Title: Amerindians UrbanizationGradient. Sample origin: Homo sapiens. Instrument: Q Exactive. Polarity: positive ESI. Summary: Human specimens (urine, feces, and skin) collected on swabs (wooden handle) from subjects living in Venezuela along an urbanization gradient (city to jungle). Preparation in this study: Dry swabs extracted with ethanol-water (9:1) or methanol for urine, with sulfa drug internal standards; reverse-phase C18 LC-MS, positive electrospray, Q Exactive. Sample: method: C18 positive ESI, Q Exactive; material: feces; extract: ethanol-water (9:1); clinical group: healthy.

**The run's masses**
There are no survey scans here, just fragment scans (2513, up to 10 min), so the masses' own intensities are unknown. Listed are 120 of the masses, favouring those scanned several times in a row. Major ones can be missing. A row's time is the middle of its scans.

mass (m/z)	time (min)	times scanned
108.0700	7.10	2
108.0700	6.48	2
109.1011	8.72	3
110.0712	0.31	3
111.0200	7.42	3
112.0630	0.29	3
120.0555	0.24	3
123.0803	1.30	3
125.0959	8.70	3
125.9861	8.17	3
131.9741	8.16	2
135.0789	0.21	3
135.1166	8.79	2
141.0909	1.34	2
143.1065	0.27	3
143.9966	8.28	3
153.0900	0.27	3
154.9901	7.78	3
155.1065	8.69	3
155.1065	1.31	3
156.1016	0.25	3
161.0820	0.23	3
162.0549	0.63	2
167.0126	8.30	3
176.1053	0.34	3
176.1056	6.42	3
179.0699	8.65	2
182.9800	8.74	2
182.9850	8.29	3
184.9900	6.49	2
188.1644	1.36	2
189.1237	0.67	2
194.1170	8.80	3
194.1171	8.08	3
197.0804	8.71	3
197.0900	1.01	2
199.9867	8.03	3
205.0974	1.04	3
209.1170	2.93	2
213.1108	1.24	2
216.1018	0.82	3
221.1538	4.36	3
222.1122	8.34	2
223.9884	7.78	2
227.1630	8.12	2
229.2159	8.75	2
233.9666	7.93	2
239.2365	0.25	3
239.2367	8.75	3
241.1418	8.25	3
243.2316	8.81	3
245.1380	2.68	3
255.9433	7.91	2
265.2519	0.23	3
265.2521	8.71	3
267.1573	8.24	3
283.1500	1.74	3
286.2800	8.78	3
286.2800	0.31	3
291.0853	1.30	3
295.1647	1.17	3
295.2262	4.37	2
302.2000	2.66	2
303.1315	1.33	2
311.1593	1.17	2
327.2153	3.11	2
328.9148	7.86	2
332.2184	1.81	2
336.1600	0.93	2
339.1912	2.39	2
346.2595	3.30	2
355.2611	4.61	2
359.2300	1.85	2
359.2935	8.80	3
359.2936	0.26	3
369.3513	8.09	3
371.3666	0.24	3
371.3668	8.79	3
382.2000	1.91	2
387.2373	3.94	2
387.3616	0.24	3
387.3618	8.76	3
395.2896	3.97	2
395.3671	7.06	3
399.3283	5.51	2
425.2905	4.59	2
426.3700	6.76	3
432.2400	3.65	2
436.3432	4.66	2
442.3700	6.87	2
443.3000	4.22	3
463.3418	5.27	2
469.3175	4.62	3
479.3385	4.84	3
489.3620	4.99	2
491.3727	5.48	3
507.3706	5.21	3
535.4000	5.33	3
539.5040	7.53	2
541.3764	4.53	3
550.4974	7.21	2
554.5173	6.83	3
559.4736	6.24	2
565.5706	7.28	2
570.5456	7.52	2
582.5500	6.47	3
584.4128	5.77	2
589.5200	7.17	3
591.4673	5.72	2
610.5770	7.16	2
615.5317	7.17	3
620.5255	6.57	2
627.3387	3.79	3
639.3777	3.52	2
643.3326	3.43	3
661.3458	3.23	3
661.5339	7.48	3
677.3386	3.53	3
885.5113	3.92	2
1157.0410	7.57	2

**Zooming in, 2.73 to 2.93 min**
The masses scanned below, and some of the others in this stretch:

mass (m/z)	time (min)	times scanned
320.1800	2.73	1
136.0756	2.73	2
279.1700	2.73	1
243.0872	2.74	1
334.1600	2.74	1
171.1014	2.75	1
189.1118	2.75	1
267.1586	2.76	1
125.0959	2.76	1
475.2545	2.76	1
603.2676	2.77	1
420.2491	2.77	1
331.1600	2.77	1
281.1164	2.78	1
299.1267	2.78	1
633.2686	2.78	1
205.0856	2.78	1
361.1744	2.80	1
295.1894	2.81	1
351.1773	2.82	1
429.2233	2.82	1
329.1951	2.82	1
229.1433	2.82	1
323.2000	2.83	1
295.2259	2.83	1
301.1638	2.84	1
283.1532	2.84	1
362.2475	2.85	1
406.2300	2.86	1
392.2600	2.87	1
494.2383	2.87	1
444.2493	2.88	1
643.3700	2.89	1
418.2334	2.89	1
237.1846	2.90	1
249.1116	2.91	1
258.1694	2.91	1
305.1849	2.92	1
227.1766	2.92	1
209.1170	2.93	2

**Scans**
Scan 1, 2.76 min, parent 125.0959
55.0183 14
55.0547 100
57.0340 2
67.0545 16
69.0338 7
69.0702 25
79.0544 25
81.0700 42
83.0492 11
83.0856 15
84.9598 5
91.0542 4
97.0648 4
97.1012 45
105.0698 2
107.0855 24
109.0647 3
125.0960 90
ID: Composition C8H13O+; not identified further. Confidence 1.00.
Fragment ions:
125.0960 = C8H13O+ precursor
107.0855 = C8H11+ (loss of H2O)
97.1012 = C7H13+ (loss of CO)
97.0648 = C6H9O+ (loss of C2H4)
91.0542 = C7H7+
83.0856 = C6H11+ (loss of C2H2O)
83.0492 = C5H7O+ (loss of C3H6)
81.0700 = C6H9+ (loss of C2H4O)
79.0544 = C6H7+ (loss of C2H6O)
69.0702 = C5H9+ (loss of C3H4O)
69.0338 = C4H5O+ (loss of C4H8)
67.0545 = C5H7+ (loss of C3H6O)
55.0547 = C4H7+ (loss of C4H6O)
55.0183 = C3H3O+ (loss of C5H10)

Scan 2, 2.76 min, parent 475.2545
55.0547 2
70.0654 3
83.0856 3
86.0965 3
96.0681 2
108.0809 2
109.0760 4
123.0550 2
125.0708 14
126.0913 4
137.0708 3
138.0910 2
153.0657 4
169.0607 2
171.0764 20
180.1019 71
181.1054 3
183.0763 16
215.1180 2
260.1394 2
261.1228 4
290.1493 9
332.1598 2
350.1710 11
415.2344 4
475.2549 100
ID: By mass alone: 109.0760 C6H9N2+. Formula candidates: C24H35N4O6+, score 0.19. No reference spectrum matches.

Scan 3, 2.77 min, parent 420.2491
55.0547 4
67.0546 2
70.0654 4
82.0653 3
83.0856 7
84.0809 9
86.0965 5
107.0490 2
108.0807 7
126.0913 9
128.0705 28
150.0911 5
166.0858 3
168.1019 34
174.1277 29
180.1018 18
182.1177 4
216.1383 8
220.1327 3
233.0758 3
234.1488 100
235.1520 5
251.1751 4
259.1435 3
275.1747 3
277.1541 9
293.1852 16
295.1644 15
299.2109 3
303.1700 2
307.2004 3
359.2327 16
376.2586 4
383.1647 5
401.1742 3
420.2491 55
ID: Tentative composition C22H34N3O5+. Confidence 0.76.
Fragment ions:
420.2491 = C22H34N3O5+ precursor
359.2327 = C21H31N2O3+ (loss of CH3NO2)
295.1644 = C15H23N2O4+
293.1852 = C16H25N2O3+
277.1541 = C15H21N2O3+
234.1488 = C14H20NO2+
216.1383 = C14H18NO+
180.1018 = C10H14NO2+
174.1277 = C12H16N+
168.1019 = C9H14NO2+
150.0911 = C9H12NO+
128.0705 = C6H10NO2+
126.0913 = C7H12NO+
108.0807 = C7H10N+
86.0965 = C5H12N+
84.0809 = C5H10N+
83.0856 = C6H11+
70.0654 = C4H8N+
55.0547 = C4H7+

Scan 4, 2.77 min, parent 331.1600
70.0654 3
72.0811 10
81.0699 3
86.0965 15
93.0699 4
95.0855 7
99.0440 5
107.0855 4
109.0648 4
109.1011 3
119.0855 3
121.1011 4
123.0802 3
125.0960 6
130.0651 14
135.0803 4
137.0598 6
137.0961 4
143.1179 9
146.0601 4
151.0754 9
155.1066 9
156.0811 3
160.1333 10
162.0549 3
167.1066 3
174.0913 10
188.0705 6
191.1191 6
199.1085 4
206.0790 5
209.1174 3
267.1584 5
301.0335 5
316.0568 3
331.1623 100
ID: By mass alone: 156.0811 C11H10N+, 130.0651 C9H8N+, 119.0855 C9H11+, 109.1011 C8H13+, 107.0855 C8H11+, 95.0855 C7H11+, 93.0699 C7H9+, 86.0965 C5H12N+, 81.0699 C6H9+, 72.0811 C4H10N+, 70.0654 C4H8N+. No confident formula. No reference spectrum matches.

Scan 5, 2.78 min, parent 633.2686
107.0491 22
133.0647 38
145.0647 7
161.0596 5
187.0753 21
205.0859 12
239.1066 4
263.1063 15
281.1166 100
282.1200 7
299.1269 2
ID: Tentative composition C36H41O10+. Another ion of the same compound would help confirm this. Confidence 0.55.
Fragment ions:
281.1166 = C18H17O3+
263.1063 = C18H15O2+
239.1066 = C16H15O2+
205.0859 = C12H13O3+
187.0753 = C12H11O2+
161.0596 = C10H9O2+
145.0647 = C10H9O+
133.0647 = C9H9O+
107.0491 = C7H7O+

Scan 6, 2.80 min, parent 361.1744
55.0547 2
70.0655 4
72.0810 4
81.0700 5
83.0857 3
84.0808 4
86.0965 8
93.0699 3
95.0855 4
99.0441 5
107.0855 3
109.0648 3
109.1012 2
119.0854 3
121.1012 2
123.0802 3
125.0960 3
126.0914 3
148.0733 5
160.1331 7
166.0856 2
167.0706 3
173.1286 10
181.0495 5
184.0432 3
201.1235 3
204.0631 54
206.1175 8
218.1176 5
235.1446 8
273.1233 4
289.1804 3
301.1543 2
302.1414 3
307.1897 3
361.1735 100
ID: By mass alone: 95.0855 C7H11+, 93.0699 C7H9+, 86.0965 C5H12N+, 84.0808 C5H10N+, 81.0700 C6H9+, 72.0810 C4H10N+, 70.0655 C4H8N+. No confident formula. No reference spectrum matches.

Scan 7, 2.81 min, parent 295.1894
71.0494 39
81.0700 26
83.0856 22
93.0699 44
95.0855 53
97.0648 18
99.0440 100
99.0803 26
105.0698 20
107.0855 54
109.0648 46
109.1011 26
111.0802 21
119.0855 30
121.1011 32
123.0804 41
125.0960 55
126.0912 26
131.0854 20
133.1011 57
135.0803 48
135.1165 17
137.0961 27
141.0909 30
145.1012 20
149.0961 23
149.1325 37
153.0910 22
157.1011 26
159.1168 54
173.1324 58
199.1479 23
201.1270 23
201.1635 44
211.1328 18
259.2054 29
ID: Ion C17H27O4+, likely [M+H]+ of C17H26O4; structure open. Confidence 0.81.
Fragment ions:
211.1328 = C12H19O3+ (loss of C5H8O)
201.1635 = C15H21+ (loss of C2H6O4)
201.1270 = C14H17O+
199.1479 = C15H19+
173.1324 = C13H17+
159.1168 = C12H15+
157.1011 = C12H13+
153.0910 = C9H13O2+
149.1325 = C11H17+
149.0961 = C10H13O+
145.1012 = C11H13+
141.0909 = C8H13O2+
137.0961 = C9H13O+
135.0803 = C9H11O+
131.0854 = C10H11+
125.0960 = C8H13O+
123.0804 = C8H11O+
119.0855 = C9H11+
111.0802 = C7H11O+
109.1011 = C8H13+
109.0648 = C7H9O+
107.0855 = C8H11+
105.0698 = C8H9+
99.0803 = C6H11O+
99.0440 = C5H7O2+
97.0648 = C6H9O+
95.0855 = C7H11+
93.0699 = C7H9+
83.0856 = C6H11+
81.0700 = C6H9+
71.0494 = C4H7O+

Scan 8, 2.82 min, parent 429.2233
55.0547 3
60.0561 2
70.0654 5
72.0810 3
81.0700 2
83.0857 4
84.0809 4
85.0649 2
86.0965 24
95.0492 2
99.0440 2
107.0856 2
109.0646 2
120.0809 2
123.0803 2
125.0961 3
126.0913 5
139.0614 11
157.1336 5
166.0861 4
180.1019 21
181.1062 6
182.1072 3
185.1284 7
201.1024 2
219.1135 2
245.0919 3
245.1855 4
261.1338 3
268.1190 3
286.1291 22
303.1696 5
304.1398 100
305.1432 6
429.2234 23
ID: By mass alone: 86.0965 C5H12N+. No confident formula. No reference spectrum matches.

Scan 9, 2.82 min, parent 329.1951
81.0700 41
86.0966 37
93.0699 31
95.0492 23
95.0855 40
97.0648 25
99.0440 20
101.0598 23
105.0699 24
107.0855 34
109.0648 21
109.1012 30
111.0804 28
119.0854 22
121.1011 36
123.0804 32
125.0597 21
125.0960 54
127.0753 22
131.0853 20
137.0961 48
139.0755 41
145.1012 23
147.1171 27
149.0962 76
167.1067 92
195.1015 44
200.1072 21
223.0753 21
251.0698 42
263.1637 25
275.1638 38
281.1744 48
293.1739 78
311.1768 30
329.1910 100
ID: Losses from the precursor: 2 H2O to 293.1739, 3 H2O to 275.1638. By mass alone: 147.1171 C11H15+, 145.1012 C11H13+, 131.0853 C10H11+, 119.0854 C9H11+, 109.1012 C8H13+, 107.0855 C8H11+, 105.0699 C8H9+, 95.0855 C7H11+, 93.0699 C7H9+, 86.0966 C5H12N+, 81.0700 C6H9+. No confident formula. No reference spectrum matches.

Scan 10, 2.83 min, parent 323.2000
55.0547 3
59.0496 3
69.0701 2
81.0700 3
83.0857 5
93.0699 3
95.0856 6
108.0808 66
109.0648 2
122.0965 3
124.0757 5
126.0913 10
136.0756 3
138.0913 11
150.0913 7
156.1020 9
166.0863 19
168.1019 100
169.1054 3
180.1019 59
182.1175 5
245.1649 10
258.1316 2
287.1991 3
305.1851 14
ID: By mass alone: 108.0808 C7H10N+, 95.0856 C7H11+. No confident formula. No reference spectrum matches.

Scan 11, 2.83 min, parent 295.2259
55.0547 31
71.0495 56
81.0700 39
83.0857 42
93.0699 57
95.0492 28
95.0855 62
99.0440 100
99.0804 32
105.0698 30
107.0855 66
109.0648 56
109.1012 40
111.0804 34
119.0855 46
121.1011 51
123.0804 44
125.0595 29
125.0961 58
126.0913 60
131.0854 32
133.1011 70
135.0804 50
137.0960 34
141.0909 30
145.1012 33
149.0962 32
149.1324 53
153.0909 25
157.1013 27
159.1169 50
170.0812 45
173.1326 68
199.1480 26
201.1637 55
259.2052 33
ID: Losses from the precursor: 2 H2O to 259.2052. By mass alone: 149.1324 C11H17+, 119.0855 C9H11+, 109.1012 C8H13+, 107.0855 C8H11+, 105.0698 C8H9+, 95.0855 C7H11+, 93.0699 C7H9+, 83.0857 C6H11+, 81.0700 C6H9+, 55.0547 C4H7+. No confident formula. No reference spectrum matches.

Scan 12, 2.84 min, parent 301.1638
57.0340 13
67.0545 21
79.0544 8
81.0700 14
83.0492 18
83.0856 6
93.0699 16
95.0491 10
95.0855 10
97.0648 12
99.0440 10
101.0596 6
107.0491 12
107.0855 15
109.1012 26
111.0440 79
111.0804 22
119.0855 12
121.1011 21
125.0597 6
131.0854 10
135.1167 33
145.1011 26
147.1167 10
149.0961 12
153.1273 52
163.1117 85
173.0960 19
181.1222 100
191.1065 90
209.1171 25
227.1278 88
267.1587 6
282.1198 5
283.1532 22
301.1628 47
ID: Tentative composition C15H25O6+. Confidence 0.88.
Fragment ions:
301.1628 = C15H25O6+ precursor
283.1532 = C15H23O5+ (loss of H2O)
227.1278 = C12H19O4+ (loss of C3H6O2)
209.1171 = C12H17O3+ (loss of C3H8O3)
191.1065 = C12H15O2+
181.1222 = C11H17O2+
173.0960 = C12H13O+
163.1117 = C11H15O+
153.1273 = C10H17O+
149.0961 = C10H13O+
147.1167 = C11H15+
145.1011 = C11H13+
131.0854 = C10H11+
125.0597 = C7H9O2+
119.0855 = C9H11+
111.0804 = C7H11O+
111.0440 = C6H7O2+
109.1012 = C8H13+
107.0855 = C8H11+
107.0491 = C7H7O+
101.0596 = C5H9O2+
99.0440 = C5H7O2+
97.0648 = C6H9O+
95.0855 = C7H11+
95.0491 = C6H7O+
93.0699 = C7H9+
83.0856 = C6H11+
83.0492 = C5H7O+
81.0700 = C6H9+
79.0544 = C6H7+
67.0545 = C5H7+
57.0340 = C3H5O+

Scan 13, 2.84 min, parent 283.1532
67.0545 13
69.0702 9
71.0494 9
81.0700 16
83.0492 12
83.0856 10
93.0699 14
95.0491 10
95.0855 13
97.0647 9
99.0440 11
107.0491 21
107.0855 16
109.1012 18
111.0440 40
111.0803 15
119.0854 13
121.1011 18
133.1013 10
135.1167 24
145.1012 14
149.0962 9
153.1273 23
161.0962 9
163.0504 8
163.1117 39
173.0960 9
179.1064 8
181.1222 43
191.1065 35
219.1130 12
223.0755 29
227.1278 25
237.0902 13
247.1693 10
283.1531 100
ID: Ion C15H23O5+, likely [M+H]+ of C15H22O5; structure open. This scan alone may not settle the call. Confidence 0.79.
Ranked candidates for C15H22O5 [M+H]+:
artemisinin, CC1CCC2C(C)C(=O)OC3OC4(C)CCC1C32OO4 (0.41)
CC1C(=O)OC2OC3(C)CCC4(O)C(C)CCC1C24O3 (0.08)
CC1C(=O)OC2OC3(C)CCC4(C)CCCC1C24OO3 (0.06)
CC1CCC2C(C)C(=O)OC3OC4CC1C32OC4(C)O (0.06)
CC(C=CC1(O)C2(C)COC1(C)CC(O)C2)=CC(=O)O (0.04)
not listed (0.35)
Fragment ions:
283.1531 = C15H23O5+ precursor
227.1278 = C12H19O4+ (loss of C3H4O)
191.1065 = C12H15O2+ (loss of C3H8O3)
181.1222 = C11H17O2+
179.1064 = C11H15O2+
173.0960 = C12H13O+
163.1117 = C11H15O+
161.0962 = C11H13O+
153.1273 = C10H17O+
149.0962 = C10H13O+
145.1012 = C11H13+
119.0854 = C9H11+
111.0803 = C7H11O+
111.0440 = C6H7O2+
109.1012 = C8H13+
107.0855 = C8H11+
107.0491 = C7H7O+
99.0440 = C5H7O2+
97.0647 = C6H9O+
95.0855 = C7H11+
95.0491 = C6H7O+
93.0699 = C7H9+
83.0856 = C6H11+
83.0492 = C5H7O+
81.0700 = C6H9+
71.0494 = C4H7O+
69.0702 = C5H9+
67.0545 = C5H7+

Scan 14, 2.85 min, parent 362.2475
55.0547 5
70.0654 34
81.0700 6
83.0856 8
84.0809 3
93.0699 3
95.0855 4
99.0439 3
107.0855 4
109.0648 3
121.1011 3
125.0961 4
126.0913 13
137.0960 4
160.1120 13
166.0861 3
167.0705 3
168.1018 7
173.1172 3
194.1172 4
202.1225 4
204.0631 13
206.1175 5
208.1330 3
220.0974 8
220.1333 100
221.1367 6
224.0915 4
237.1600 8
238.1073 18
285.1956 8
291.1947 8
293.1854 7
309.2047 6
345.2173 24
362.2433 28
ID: By mass alone: 160.1120 C11H14N+, 83.0856 C6H11+, 81.0700 C6H9+, 70.0654 C4H8N+. No confident formula. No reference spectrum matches.

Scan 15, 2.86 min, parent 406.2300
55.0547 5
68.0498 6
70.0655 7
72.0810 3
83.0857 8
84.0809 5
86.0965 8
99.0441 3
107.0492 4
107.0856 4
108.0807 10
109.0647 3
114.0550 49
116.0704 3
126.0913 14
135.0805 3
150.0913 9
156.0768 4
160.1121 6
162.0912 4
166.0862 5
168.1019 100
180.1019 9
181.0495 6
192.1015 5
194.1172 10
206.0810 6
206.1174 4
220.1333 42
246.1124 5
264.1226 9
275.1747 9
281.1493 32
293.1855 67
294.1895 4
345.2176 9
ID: Ion C21H32N3O5+, likely [M+H]+ of C21H31N3O5; structure open. Confidence 0.75.
Fragment ions:
345.2176 = C20H29N2O3+ (loss of CH3NO2)
293.1855 = C16H25N2O3+
281.1493 = C14H21N2O4+
275.1747 = C16H23N2O2+
264.1226 = C14H18NO4+
246.1124 = C14H16NO3+
220.1333 = C13H18NO2+
206.1174 = C12H16NO2+
206.0810 = C11H12NO3+
194.1172 = C11H16NO2+
192.1015 = C11H14NO2+
181.0495 = C9H9O4+
180.1019 = C10H14NO2+
168.1019 = C9H14NO2+
166.0862 = C9H12NO2+
160.1121 = C11H14N+
150.0913 = C9H12NO+
126.0913 = C7H12NO+
114.0550 = C5H8NO2+
108.0807 = C7H10N+
107.0856 = C8H11+
86.0965 = C5H12N+
84.0809 = C5H10N+
83.0857 = C6H11+
70.0655 = C4H8N+
68.0498 = C4H6N+
55.0547 = C4H7+

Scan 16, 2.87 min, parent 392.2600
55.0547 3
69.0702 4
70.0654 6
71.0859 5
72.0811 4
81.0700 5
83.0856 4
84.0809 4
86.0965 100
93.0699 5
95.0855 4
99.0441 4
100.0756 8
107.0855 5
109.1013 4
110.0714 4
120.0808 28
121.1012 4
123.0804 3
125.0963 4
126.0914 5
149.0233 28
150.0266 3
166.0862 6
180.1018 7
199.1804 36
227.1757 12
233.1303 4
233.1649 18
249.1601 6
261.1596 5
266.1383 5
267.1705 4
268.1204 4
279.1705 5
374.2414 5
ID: By mass alone: 120.0808 C8H10N+, 86.0965 C5H12N+, 81.0700 C6H9+, 70.0654 C4H8N+. No confident formula. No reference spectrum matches.

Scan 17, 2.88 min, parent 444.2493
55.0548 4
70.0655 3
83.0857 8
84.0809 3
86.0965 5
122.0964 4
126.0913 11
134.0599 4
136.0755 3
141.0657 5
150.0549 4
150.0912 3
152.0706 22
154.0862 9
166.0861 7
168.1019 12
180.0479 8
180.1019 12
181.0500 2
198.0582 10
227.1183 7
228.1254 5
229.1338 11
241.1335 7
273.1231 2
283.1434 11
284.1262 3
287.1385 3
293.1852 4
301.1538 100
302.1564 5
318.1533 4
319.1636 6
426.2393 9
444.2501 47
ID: Ion C24H34N3O5+, likely [M+H]+ of C24H33N3O5; structure open. Confidence 0.89. Likely class: Tetrapyrroles and derivatives.
Fragment ions:
444.2501 = C24H34N3O5+ precursor
426.2393 = C24H32N3O4+ (loss of H2O)
319.1636 = C17H23N2O4+
301.1538 = C17H21N2O3+
283.1434 = C17H19N2O2+
241.1335 = C15H17N2O+
229.1338 = C14H17N2O+
227.1183 = C14H15N2O+
180.1019 = C10H14NO2+
168.1019 = C9H14NO2+
166.0861 = C9H12NO2+
154.0862 = C8H12NO2+
152.0706 = C8H10NO2+
141.0657 = C6H9N2O2+
134.0599 = C8H8NO+
126.0913 = C7H12NO+
86.0965 = C5H12N+
83.0857 = C6H11+
55.0548 = C4H7+

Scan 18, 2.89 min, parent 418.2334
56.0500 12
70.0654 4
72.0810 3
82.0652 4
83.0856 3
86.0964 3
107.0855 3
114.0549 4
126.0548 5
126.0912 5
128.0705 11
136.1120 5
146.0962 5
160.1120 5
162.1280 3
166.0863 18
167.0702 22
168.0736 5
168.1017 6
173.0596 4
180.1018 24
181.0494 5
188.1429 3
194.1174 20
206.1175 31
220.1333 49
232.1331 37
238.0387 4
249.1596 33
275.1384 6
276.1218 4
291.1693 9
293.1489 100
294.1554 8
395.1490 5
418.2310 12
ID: Tentative composition C22H32N3O5+. Confidence 0.56.
Fragment ions:
418.2310 = C22H32N3O5+ precursor
293.1489 = C15H21N2O4+
291.1693 = C16H23N2O3+
276.1218 = C15H18NO4+
275.1384 = C15H19N2O3+
249.1596 = C14H21N2O2+
232.1331 = C14H18NO2+
220.1333 = C13H18NO2+
206.1175 = C12H16NO2+
194.1174 = C11H16NO2+
181.0494 = C9H9O4+
180.1018 = C10H14NO2+
173.0596 = C11H9O2+
168.1017 = C9H14NO2+
167.0702 = C9H11O3+
166.0863 = C9H12NO2+
160.1120 = C11H14N+
146.0962 = C10H12N+
136.1120 = C9H14N+
128.0705 = C6H10NO2+
126.0912 = C7H12NO+
126.0548 = C6H8NO2+
114.0549 = C5H8NO2+
82.0652 = C5H8N+
56.0500 = C3H6N+

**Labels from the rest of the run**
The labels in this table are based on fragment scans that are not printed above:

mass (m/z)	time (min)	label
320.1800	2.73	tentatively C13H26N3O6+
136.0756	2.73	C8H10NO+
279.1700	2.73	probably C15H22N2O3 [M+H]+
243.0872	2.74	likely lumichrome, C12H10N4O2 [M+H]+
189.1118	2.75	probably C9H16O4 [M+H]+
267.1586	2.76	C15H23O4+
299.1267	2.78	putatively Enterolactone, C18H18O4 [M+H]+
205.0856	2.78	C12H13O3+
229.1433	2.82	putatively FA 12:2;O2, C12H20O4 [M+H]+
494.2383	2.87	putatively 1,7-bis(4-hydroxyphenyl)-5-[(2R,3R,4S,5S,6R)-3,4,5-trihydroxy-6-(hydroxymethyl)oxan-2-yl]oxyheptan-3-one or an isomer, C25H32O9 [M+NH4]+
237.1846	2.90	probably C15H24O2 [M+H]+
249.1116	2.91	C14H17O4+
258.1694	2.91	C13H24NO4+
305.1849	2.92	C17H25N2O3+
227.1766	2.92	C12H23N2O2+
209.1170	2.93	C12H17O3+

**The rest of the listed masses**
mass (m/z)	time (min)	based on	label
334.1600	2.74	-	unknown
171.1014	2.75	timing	probably [M+H-H2O]+ of the molecule that gives 189.1118 (C9H16O4)
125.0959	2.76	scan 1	C8H13O+
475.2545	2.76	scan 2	unknown
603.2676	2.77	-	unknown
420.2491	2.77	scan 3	tentatively C22H34N3O5+
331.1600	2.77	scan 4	unknown
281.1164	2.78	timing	probably [M+H-H2O]+ of the molecule that gives 299.1267 (putatively Enterolactone)
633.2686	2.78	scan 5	tentatively C36H41O10+
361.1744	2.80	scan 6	unknown
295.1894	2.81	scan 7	probably C17H26O4 [M+H]+
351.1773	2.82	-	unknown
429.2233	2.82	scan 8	unknown
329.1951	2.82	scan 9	unknown
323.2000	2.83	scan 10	unknown
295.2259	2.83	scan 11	unknown
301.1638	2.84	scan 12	tentatively C15H25O6+
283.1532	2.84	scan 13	probably C15H22O5 [M+H]+
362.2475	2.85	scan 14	unknown
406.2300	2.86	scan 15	probably C21H31N3O5 [M+H]+
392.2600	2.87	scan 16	unknown
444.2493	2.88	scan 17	probably C24H33N3O5 [M+H]+
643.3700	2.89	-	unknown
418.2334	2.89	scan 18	tentatively C22H32N3O5+

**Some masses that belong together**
- At 2.75 min, 2 masses probably come from one molecule, C9H16O4: 189.1118 [M+H]+ and 171.1014 [M+H-H2O]+.
- At 2.78 min, 2 masses probably come from one molecule, putatively Enterolactone (C18H18O4): 299.1267 [M+H]+ and 281.1164 [M+H-H2O]+.